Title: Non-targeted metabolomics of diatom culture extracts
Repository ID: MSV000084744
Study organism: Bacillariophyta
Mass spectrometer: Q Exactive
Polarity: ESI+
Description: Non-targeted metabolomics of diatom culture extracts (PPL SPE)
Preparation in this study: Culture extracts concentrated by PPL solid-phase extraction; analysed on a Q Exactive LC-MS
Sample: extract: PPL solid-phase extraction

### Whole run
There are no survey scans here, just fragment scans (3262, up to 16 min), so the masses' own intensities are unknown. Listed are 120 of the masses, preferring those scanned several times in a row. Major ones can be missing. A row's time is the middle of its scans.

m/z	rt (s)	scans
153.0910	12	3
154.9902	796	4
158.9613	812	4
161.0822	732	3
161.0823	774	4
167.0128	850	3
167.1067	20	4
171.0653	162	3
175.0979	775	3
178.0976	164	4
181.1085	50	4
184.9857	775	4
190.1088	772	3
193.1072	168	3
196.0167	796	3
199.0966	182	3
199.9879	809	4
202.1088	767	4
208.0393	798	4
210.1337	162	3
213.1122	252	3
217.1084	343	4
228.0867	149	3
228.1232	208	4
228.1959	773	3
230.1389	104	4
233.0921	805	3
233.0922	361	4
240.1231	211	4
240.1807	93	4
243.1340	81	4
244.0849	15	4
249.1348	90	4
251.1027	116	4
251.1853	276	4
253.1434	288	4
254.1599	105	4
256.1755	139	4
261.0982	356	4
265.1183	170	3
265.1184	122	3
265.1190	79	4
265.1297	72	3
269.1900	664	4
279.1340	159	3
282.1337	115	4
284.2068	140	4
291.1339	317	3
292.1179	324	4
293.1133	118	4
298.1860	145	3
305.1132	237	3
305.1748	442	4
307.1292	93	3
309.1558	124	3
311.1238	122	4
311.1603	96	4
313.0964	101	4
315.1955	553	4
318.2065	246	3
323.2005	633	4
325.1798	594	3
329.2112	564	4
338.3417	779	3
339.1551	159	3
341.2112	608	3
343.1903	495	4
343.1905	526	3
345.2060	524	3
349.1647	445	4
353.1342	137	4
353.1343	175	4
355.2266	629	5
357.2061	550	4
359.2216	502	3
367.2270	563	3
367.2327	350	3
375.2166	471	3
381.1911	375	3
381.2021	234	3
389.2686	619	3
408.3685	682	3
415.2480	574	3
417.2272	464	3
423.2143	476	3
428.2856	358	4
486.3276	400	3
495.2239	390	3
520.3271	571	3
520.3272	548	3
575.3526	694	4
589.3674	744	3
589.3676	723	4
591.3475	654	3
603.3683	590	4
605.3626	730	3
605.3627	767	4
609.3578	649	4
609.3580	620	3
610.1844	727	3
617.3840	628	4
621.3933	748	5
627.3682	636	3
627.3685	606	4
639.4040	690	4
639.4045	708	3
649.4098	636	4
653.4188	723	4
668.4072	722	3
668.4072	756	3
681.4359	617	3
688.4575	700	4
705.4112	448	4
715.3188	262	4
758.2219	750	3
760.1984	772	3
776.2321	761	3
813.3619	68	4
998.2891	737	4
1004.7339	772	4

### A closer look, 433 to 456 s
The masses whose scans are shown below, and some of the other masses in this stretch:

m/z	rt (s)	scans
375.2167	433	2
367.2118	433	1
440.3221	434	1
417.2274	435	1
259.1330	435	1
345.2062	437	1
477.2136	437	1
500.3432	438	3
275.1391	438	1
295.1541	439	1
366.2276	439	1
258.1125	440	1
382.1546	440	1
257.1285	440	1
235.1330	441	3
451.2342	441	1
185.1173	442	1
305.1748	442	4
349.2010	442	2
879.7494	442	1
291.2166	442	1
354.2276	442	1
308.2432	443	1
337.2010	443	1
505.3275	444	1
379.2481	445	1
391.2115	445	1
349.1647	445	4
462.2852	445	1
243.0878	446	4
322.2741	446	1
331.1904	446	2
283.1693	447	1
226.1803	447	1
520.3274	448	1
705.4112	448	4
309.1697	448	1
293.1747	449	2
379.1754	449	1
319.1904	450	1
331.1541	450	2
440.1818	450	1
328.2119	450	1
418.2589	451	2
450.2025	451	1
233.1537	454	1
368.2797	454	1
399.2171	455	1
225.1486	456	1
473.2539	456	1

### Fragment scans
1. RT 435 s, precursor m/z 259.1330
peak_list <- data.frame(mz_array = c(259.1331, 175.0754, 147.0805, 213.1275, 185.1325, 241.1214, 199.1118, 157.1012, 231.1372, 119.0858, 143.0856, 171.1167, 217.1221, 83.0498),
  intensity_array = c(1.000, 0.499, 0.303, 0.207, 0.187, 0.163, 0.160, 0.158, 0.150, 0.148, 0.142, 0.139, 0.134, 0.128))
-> Ion formula C16H19O3+; adduct and structure open. (p = 0.98)

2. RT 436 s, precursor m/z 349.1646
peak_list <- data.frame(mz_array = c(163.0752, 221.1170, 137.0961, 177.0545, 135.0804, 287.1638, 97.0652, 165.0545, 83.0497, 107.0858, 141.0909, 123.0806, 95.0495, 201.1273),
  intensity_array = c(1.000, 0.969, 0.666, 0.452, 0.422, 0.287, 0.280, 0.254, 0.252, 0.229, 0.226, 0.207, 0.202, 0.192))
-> Ion formula C19H25O6+; adduct and structure open. (p = 1.00)

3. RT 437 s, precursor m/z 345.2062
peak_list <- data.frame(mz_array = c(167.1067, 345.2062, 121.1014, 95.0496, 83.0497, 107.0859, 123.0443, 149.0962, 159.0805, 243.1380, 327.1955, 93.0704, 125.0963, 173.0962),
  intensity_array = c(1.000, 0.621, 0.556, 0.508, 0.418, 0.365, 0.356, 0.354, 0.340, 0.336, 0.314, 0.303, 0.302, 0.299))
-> Ion formula C21H29O4+; adduct and structure open. (p = 1.00)

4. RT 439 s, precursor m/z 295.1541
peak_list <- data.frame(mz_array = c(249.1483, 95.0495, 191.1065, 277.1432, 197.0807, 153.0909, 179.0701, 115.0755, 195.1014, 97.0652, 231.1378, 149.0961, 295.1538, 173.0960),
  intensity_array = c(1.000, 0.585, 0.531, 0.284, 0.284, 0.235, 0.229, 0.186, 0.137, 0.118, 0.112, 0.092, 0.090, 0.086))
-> Ion C16H23O5+, likely [M+H]+ of C16H22O5; structure open. (p = 0.77).
Ranked candidates for C16H22O5 [M+H]+: 10% CC1CCC2C3(CC3)C(=O)OC3OC4(C)CCC1C32OO4 | 4% C=C1C(=O)OC2OC3(C)CCC4C(C)CCC1(C)C24OO3 | 4% CC1=C(C=O)OC2OC3(C)CCC4C(C)CCC1C24OO3 | 82% other

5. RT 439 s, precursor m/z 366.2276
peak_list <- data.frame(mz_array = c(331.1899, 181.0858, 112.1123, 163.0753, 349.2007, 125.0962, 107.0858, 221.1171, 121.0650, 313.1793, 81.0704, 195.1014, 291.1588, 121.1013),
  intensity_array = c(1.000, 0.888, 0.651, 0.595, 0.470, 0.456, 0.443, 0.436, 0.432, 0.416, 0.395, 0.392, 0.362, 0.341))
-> Ion formula C20H32NO5+; adduct and structure open. (p = 1.00)

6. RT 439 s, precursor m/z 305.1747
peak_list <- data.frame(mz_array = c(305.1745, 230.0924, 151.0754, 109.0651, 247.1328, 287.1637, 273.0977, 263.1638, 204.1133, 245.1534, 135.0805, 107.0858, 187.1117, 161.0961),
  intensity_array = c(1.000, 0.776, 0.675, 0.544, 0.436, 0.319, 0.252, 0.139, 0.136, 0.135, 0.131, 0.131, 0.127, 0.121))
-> Losses from the precursor: H2O to 287.1637, C2H2O to 263.1638, C2H4O2 to 245.1534. Ion formula probably C18H25O4+. (p = 0.84)

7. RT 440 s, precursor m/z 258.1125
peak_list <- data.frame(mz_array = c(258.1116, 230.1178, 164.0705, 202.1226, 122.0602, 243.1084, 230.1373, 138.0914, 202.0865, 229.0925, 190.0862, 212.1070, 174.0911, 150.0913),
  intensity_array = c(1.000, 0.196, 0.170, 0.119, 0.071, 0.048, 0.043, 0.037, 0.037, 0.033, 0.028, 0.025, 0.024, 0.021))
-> Ion formula C15H16NO3+; adduct and structure open. (p = 0.99)

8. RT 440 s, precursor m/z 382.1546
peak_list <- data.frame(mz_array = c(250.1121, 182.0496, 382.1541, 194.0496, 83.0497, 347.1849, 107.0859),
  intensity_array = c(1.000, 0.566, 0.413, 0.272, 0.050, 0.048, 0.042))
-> Losses from the precursor: C5H8O4 to 250.1121. Likely CSc1nc(NCC=C(C)C)c2ncn(C3OC(CO)C(O)C3O)c2n1 (C16H23N5O4S, [M+H]+). (p = 0.71). Class: Purine nucleosides.
Ranked candidates for C16H23N5O4S [M+H]+: 71% CSc1nc(NCC=C(C)C)c2ncn(C3OC(CO)C(O)C3O)c2n1 | 29% other

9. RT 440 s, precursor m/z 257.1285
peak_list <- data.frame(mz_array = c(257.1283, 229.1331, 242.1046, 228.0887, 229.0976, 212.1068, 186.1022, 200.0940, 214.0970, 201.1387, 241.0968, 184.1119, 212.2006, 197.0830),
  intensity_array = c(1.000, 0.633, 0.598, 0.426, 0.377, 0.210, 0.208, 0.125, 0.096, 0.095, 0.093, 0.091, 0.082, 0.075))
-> Ion formula C15H17N2O2+; adduct and structure open. (p = 1.00)

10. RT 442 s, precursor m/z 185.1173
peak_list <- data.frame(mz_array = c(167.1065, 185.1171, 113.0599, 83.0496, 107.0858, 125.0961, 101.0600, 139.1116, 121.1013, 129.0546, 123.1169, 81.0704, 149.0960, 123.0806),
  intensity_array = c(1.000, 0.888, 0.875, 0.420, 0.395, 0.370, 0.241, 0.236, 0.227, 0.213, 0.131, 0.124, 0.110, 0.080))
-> Ion C10H17O3+, likely [M+H]+ of C10H16O3; structure open. (p = 0.88)

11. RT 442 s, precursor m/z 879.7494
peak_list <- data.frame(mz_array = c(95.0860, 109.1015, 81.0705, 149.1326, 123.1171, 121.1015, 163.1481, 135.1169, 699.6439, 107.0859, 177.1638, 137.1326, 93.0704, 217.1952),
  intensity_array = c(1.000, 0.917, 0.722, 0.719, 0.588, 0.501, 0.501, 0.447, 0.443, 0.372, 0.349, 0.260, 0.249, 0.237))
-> Fragments with one fitting formula: 163.1481 C12H19+, 149.1326 C11H17+, 123.1171 C9H15+, 109.1015 C8H13+, 95.0860 C7H11+. No formula scored well. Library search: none.

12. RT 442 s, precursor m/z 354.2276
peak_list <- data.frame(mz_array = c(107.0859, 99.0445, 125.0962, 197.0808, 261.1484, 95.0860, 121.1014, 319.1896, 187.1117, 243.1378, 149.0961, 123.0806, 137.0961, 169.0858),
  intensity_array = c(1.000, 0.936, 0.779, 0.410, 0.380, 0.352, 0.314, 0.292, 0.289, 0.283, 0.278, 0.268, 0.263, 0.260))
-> Ion formula C19H32NO5+; adduct and structure open. (p = 1.00)

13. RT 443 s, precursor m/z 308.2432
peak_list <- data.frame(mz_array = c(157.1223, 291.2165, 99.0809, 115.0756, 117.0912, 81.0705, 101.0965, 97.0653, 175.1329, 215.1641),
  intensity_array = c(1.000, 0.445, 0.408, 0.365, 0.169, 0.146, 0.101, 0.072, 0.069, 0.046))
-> Ion C15H34NO5+, likely [M+NH4]+ of C15H30O5; structure open. (p = 0.92)

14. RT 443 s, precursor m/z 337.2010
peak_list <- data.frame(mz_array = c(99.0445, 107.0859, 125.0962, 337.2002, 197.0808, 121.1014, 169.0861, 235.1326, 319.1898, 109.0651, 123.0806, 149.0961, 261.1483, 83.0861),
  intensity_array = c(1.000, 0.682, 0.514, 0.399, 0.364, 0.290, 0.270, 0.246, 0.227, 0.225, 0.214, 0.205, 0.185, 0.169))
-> Ion formula C19H29O5+; adduct and structure open. (p = 0.99)

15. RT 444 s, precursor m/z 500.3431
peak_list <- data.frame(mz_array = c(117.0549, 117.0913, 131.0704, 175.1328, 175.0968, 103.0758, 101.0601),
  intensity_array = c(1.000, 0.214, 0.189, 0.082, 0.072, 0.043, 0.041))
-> Ion C23H50NO10+, likely [M+NH4]+ of C23H46O10; structure open. (p = 0.90).
Ranked candidates for C23H46O10 [M+NH4]+: 12% CC(O)COC(C)COC(C)COC(C)COC(C)COC(C)COC(C)COCC(=O)O (in silico) | 4% CC(CO)OCC(C)OCC(C)OCC(C)OCC(C)OCC(C)OCC(C)OCC(=O)O (in silico) | 3% CC(O)COC(C)COC(C)COC(C)COC(C)COC(C)COC(C)COC(=O)CO (in silico) | 81% other

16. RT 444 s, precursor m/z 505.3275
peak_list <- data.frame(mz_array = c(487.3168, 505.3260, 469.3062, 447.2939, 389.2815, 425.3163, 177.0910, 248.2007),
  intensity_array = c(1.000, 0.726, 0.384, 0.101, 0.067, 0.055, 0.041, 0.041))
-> Ion formula C28H45N2O6+; adduct and structure open. (p = 0.97)

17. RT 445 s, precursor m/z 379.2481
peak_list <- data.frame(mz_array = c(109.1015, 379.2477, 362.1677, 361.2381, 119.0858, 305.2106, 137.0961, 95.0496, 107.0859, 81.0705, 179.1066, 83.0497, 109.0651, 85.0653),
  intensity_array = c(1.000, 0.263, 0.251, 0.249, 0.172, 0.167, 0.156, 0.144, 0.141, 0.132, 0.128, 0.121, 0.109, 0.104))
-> Ion formula C22H35O5+; adduct and structure open. (p = 1.00)

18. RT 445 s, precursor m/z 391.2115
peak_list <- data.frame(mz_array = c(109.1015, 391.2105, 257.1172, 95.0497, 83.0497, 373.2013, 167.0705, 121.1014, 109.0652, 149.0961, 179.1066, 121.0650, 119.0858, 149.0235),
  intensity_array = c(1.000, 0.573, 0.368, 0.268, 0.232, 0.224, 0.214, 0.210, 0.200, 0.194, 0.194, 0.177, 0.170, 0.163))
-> Ion formula C22H31O6+; adduct and structure open. (p = 1.00)

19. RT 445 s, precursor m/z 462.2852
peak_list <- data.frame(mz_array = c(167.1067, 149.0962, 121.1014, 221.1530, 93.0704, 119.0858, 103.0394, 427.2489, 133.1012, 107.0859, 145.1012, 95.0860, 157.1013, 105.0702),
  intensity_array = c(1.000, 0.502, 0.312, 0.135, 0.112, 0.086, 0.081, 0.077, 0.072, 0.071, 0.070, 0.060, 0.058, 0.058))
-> Ion C26H40NO6+, likely [M+NH4]+ of C26H36O6; structure open. (p = 0.96)

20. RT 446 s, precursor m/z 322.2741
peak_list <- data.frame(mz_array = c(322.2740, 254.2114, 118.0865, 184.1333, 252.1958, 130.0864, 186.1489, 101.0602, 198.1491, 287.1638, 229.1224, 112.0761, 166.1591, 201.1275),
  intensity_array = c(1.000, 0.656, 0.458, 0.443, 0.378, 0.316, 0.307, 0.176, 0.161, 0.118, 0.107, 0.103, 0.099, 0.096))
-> Ion formula C20H36NO2+; adduct and structure open. (p = 0.91)

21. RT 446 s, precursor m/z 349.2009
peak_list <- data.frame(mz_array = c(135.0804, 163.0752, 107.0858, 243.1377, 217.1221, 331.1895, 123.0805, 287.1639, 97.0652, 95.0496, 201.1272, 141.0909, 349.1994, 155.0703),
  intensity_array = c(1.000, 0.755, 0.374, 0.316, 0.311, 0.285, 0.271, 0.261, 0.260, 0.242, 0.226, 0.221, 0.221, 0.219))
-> Ion C20H29O5+, likely [M+H]+ of C20H28O5; structure open. (p = 0.83)

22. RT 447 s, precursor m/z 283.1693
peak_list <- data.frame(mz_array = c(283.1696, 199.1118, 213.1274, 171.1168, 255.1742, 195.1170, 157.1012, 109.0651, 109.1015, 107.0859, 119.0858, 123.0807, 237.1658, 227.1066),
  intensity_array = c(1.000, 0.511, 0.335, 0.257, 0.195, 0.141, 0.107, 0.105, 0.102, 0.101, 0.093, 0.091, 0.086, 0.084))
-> Ion formula C19H23O2+; adduct and structure open. (p = 1.00)

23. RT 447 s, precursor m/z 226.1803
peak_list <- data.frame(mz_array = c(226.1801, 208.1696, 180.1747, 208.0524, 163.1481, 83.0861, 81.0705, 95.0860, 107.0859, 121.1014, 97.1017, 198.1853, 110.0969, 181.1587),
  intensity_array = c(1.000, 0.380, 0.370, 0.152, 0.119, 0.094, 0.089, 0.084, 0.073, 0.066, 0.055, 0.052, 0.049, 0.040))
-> Ion formula C13H24NO2+; adduct and structure open. (p = 0.99)

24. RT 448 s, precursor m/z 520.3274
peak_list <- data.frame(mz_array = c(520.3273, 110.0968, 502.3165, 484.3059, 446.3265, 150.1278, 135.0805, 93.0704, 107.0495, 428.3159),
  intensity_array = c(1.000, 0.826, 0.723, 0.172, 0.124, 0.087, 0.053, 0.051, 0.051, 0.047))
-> Ion formula C29H46NO7+; adduct and structure open. (p = 0.94)

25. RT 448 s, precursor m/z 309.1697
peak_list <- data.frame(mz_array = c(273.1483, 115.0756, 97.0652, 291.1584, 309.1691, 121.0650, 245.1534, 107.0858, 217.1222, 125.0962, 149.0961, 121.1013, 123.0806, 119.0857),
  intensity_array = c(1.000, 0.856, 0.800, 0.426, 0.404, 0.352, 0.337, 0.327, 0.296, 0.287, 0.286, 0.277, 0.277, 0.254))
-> Ion formula C17H25O5+; adduct and structure open. (p = 0.99)

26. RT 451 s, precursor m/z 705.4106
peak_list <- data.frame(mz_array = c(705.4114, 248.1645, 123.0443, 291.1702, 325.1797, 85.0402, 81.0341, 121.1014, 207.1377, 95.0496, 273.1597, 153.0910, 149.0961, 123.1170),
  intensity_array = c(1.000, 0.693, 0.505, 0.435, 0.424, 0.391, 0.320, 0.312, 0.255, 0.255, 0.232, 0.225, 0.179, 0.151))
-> Fragments with one fitting formula: 123.1170 C9H15+, 123.0443 C7H7O2+, 95.0496 C6H7O+. Ranked ion formulas (unconfirmed): C41H57N2O8+, score 0.19. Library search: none.

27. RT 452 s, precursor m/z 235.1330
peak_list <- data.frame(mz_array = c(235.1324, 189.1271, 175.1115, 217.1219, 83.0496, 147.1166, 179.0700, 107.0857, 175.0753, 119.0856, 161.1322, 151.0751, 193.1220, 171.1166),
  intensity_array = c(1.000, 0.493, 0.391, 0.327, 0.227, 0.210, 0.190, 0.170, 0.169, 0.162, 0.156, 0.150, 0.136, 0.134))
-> Level 3: related to the [M+H]+ ion of Terrecyclic Acid, C=C1C(=O)CC2C3CCC(C(=O)O)C12CC3(C)C, with -CH2 (-14.0157 Da). So [M+H]+ of C14H18O3. The formula is firmer than the structure.

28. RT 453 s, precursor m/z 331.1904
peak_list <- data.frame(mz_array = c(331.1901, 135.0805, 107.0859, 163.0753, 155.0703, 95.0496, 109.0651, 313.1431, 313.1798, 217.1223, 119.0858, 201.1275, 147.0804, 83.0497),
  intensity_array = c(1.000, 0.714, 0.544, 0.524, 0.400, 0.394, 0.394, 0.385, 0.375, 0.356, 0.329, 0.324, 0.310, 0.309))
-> Comes out with scan 21, and together they fit one molecule, C20H28O5, as [M+H]+ there and [M+H-H2O]+ here. The ion is then C20H27O4+.

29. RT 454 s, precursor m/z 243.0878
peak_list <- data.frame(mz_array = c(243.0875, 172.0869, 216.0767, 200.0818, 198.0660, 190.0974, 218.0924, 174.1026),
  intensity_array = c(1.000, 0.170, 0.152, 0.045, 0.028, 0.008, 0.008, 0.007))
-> lumichrome, C12H10N4O2, [M+H]+, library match (level 2). SMILES Cc1cc2nc3nc(O)nc(O)c3nc2cc1C Isomers are not excluded.

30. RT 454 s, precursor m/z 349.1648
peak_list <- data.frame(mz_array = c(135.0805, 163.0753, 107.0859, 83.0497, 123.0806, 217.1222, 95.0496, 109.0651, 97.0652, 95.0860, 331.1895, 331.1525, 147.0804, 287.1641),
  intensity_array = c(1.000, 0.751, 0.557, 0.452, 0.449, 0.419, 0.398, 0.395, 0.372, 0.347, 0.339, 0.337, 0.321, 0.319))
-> Ion C19H25O6+, likely [M+H]+ of C19H24O6; structure open. (p = 0.70)

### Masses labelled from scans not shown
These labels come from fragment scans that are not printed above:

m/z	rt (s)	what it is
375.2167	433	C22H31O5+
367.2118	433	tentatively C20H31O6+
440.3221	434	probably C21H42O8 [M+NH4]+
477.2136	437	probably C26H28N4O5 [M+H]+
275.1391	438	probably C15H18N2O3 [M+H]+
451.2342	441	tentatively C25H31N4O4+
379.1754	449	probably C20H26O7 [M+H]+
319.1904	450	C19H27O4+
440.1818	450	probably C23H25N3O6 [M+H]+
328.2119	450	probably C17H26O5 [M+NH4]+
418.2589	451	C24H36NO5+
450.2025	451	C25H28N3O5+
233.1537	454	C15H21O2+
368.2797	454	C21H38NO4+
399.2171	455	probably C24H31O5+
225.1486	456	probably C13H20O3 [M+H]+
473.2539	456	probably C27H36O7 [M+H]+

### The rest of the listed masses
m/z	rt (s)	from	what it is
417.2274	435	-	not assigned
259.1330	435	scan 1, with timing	probably [M+H-2H2O]+ of the molecule that gives 295.1541 (C16H22O5)
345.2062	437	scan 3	C21H29O4+
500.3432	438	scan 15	probably C23H46O10 [M+NH4]+
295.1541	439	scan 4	probably C16H22O5 [M+H]+
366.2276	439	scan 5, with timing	probably [M+NH4]+ of the molecule that gives 349.2010 (C20H28O5)
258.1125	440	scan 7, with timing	probably [M+H-NH3]+ of the molecule that gives 275.1391 (C15H18N2O3)
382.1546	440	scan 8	likely CSc1nc(NCC=C(C)C)c2ncn(C3OC(CO)C(O)C3O)c2n1, C16H23N5O4S [M+H]+
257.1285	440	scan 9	C15H17N2O2+
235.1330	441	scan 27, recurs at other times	probably C14H18O3 [M+H]+ (perhaps background, or a peak's tail)
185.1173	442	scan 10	probably C10H16O3 [M+H]+
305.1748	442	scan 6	tentatively C18H25O4+
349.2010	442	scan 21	probably C20H28O5 [M+H]+
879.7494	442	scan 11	not assigned
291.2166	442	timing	probably [M+H]+ of the molecule that gives 308.2432 (C15H30O5)
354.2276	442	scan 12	C19H32NO5+
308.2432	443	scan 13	probably C15H30O5 [M+NH4]+
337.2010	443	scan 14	C19H29O5+
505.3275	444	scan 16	C28H45N2O6+
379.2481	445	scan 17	C22H35O5+
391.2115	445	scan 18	C22H31O6+
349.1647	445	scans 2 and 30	probably C19H24O6 [M+H]+
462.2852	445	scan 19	probably C26H36O6 [M+NH4]+
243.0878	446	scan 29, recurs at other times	putatively lumichrome, C12H10N4O2 [M+H]+ (perhaps background, or a peak's tail)
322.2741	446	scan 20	C20H36NO2+
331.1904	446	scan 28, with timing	probably [M+H-H2O]+ of the molecule that gives 349.2010 (C20H28O5)
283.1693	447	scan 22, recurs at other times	C19H23O2+ (perhaps background, or a peak's tail)
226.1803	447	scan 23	C13H24NO2+
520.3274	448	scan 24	C29H46NO7+
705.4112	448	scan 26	not assigned
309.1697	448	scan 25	C17H25O5+
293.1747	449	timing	probably [M+H-H2O]+ of the molecule that gives 328.2119 (C17H26O5)
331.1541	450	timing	probably [M+H-H2O]+ of the molecule that gives 349.1647 (C19H24O6)

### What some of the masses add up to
- At 438 s, 2 masses probably come from one molecule, C15H18N2O3: 275.1391 [M+H]+ and 258.1125 [M+H-NH3]+.
- At 439 s, 2 masses probably come from one molecule, C16H22O5: 295.1541 [M+H]+ and 259.1330 [M+H-2H2O]+.
- At 442 s, 3 masses probably come from one molecule, C20H28O5: 349.2010 [M+H]+, 366.2276 [M+NH4]+ and 331.1904 [M+H-H2O]+.
- At 443 s, 2 masses probably come from one molecule, C15H30O5: 308.2432 [M+NH4]+ and 291.2166 [M+H]+.
- At 445 s, 2 masses probably come from one molecule, C19H24O6: 349.1647 [M+H]+ and 331.1541 [M+H-H2O]+.
- At 450 s, 2 masses probably come from one molecule, C17H26O5: 328.2119 [M+NH4]+ and 293.1747 [M+H-H2O]+.